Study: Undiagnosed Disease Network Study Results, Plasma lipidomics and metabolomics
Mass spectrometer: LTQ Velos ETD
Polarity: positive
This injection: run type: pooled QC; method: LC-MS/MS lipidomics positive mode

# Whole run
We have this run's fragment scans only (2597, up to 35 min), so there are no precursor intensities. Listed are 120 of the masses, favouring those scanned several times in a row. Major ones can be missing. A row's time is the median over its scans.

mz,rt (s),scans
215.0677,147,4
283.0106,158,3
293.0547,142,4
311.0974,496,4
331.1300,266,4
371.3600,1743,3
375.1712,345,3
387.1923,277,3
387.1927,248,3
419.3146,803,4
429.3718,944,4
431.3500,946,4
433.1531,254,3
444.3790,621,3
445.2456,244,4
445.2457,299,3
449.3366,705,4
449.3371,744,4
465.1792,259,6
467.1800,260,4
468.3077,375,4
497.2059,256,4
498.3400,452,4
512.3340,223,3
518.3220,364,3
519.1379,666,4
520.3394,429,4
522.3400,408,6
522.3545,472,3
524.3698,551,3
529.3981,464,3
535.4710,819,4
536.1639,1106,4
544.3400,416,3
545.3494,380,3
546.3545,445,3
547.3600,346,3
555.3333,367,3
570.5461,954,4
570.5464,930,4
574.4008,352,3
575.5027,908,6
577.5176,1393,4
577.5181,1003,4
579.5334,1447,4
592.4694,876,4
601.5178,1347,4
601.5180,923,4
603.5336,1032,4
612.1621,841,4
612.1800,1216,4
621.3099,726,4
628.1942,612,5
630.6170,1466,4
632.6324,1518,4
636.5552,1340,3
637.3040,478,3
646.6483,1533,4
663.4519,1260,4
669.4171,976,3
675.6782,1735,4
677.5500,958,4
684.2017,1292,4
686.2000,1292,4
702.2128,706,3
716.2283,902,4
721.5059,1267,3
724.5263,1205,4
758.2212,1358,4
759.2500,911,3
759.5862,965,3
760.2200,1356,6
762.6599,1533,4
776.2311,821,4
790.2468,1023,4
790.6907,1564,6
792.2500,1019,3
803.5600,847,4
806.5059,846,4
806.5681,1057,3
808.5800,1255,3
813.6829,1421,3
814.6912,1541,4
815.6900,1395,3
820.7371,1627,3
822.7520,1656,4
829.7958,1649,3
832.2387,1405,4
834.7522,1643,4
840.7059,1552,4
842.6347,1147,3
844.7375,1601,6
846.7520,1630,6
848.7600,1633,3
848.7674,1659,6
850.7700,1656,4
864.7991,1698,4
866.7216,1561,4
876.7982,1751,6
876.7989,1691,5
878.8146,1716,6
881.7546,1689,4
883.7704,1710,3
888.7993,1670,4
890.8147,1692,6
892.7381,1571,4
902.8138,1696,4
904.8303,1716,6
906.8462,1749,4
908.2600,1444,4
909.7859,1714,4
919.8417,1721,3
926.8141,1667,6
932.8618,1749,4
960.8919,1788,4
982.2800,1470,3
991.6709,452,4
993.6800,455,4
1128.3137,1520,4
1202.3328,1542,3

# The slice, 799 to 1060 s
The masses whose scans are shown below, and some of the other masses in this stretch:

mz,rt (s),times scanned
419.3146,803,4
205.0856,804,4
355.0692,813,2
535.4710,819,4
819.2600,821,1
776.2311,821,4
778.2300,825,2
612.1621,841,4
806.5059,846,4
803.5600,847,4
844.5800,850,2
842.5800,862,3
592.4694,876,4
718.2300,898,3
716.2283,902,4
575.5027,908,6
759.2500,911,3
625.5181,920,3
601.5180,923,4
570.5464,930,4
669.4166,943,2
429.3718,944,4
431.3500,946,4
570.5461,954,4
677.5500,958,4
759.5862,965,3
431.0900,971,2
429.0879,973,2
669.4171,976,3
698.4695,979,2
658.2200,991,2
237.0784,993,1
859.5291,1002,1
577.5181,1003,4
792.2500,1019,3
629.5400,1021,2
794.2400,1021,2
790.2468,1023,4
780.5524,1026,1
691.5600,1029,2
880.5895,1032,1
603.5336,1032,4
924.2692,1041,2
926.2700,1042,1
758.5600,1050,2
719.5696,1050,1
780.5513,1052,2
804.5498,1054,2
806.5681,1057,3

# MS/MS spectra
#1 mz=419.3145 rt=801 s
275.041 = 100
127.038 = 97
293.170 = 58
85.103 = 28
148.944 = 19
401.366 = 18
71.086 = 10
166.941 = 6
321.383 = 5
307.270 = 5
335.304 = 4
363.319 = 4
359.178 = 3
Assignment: Ion C26H43O4+, likely [M+H]+ of C26H42O4; structure open. Much of the strong signal is not assigned to this ion.

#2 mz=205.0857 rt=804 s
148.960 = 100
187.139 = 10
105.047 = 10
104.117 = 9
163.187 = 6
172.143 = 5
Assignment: The ion is C12H13O3+. A better scan would help confirm this. Much of the strong signal is not assigned to this ion.

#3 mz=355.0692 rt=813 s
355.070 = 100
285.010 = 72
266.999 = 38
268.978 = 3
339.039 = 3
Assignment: Reads as siloxane background ion.

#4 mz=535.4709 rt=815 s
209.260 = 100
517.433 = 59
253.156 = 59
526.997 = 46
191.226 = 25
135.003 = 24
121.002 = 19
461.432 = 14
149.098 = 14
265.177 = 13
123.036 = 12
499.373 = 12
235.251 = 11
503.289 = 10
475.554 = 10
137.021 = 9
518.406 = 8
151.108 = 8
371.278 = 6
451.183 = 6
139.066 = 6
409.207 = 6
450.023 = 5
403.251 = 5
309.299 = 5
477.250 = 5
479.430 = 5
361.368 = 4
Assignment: The ion is C34H63O4+. A better scan would help confirm this. Much of the strong signal is not assigned to this ion.

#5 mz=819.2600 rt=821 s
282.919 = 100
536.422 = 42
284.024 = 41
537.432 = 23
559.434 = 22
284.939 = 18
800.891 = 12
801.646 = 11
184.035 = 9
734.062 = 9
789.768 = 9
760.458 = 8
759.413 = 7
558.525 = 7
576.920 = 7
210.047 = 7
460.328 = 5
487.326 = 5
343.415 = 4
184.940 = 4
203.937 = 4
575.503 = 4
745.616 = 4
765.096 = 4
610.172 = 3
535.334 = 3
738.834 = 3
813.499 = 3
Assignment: Best ion formula, uncertain: C44H44NaO14+.

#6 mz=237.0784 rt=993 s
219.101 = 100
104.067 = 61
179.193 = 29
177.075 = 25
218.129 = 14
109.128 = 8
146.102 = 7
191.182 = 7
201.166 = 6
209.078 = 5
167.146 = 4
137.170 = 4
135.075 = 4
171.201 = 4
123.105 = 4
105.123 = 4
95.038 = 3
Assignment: Best ion formula, uncertain: C12H14ClN2O+. A better scan would help confirm this. Much of the strong signal is not assigned to this ion.

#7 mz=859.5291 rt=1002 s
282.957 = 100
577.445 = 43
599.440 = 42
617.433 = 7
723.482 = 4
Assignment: Best ion formula, uncertain: C43H81NaO13P+. A better scan would help confirm this.

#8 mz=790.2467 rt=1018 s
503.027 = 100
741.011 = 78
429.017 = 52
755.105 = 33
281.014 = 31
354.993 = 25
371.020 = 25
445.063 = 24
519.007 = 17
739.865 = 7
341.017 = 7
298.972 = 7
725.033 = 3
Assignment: Reads as siloxane background ion. A better scan would help confirm this.

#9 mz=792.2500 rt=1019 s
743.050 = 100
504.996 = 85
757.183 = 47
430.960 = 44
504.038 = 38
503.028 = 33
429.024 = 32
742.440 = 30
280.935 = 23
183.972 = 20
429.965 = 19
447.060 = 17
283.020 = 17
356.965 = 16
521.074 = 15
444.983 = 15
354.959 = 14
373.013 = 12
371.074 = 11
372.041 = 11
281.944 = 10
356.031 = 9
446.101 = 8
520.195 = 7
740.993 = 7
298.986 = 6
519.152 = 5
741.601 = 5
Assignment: Reads as siloxane background ion. A better scan would help confirm this.

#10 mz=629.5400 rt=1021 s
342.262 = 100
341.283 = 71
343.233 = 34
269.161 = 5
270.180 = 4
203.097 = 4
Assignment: Best ion formula, uncertain: C41H71O4+. The selected precursor is its M+2 isotope peak.

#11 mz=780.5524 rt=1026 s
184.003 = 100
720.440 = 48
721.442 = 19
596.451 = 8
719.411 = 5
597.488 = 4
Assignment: Likely the lipid PC 36:5 (C44H78NO8P, [M+H]+). A better scan would help confirm this.

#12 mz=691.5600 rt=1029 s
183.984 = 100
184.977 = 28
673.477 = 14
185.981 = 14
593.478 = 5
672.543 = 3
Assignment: Reads as inorganic or metal-containing ion. A better scan would help confirm this.

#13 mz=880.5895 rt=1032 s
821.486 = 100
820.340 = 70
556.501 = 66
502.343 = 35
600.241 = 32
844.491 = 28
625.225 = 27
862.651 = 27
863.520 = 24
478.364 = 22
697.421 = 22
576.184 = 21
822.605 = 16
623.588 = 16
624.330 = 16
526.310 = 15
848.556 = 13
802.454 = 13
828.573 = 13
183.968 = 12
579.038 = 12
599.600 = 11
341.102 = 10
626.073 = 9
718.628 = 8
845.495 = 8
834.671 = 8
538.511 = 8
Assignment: Best ion formula, uncertain: C45H87NO13P+. Much of the strong signal is not assigned to this ion.

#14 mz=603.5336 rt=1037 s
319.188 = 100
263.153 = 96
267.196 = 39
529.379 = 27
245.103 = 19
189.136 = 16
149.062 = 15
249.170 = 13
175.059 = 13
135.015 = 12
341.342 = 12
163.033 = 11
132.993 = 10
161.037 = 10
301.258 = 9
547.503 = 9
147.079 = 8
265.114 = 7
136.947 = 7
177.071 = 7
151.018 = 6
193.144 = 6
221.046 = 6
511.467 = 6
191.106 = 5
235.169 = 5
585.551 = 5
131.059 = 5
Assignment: The ion is C39H71O4+. A better scan would help confirm this.

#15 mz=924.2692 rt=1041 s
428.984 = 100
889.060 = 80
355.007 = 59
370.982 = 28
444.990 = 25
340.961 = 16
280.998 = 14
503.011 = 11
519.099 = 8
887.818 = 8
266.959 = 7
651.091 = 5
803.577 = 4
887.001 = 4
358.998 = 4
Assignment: Reads as siloxane background ion. A better scan would help confirm this.

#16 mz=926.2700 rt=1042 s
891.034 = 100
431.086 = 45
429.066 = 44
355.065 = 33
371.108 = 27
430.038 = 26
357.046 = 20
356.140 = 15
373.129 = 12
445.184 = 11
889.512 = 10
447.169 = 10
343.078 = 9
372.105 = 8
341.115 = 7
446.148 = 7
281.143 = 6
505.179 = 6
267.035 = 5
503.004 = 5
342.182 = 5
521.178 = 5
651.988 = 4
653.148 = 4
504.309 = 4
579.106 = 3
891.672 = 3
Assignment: Reads as siloxane background ion. A better scan would help confirm this.

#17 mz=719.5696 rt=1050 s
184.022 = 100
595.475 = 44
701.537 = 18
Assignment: Best ion formula, uncertain: C39H80N2O7P+. A better scan would help confirm this.

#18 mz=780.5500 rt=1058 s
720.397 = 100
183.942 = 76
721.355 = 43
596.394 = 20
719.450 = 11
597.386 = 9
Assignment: Best ion formula, uncertain: C42H80NNaO8P+. Much of the strong signal is not assigned to this ion.

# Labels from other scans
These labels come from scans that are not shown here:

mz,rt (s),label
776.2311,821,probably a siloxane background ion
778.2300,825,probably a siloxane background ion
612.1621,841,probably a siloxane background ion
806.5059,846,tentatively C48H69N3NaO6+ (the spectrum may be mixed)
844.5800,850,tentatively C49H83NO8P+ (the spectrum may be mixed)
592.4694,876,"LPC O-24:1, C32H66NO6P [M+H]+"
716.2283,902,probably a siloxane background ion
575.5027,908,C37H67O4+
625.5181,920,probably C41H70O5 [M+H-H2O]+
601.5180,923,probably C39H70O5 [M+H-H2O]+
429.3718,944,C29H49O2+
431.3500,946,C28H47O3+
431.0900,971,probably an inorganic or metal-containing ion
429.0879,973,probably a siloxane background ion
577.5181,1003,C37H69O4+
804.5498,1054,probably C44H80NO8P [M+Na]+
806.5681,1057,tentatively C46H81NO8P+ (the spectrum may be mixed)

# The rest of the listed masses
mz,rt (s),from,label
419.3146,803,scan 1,probably C26H42O4 [M+H]+ (the spectrum may be mixed)
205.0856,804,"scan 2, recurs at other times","probably C12H13O3+ (the spectrum may be mixed) (perhaps background, or a peak's tail)"
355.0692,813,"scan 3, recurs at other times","probably a siloxane background ion (perhaps background, or a peak's tail)"
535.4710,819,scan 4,probably C34H63O4+ (the spectrum may be mixed)
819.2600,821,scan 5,tentatively C44H44NaO14+
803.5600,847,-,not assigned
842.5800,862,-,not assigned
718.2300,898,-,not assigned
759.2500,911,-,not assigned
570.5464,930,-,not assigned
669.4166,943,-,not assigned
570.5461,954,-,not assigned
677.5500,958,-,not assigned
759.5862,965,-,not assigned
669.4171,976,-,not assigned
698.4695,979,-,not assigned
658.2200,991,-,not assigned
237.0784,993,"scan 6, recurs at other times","tentatively C12H14ClN2O+ (the spectrum may be mixed) (perhaps background, or a peak's tail)"
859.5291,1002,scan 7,tentatively C43H81NaO13P+
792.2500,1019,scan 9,probably a siloxane background ion
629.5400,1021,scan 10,perhaps an isotope peak of C41H71O4+
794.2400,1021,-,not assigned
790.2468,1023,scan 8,probably a siloxane background ion
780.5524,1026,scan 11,"likely PC 36:5, C44H78NO8P [M+H]+"
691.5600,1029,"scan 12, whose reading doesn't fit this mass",not assigned
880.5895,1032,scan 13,tentatively C45H87NO13P+ (the spectrum may be mixed)
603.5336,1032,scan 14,probably C39H71O4+
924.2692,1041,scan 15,probably a siloxane background ion
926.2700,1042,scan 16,probably a siloxane background ion
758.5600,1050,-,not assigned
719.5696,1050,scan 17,tentatively C39H80N2O7P+
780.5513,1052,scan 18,tentatively C42H80NNaO8P+ (the spectrum may be mixed)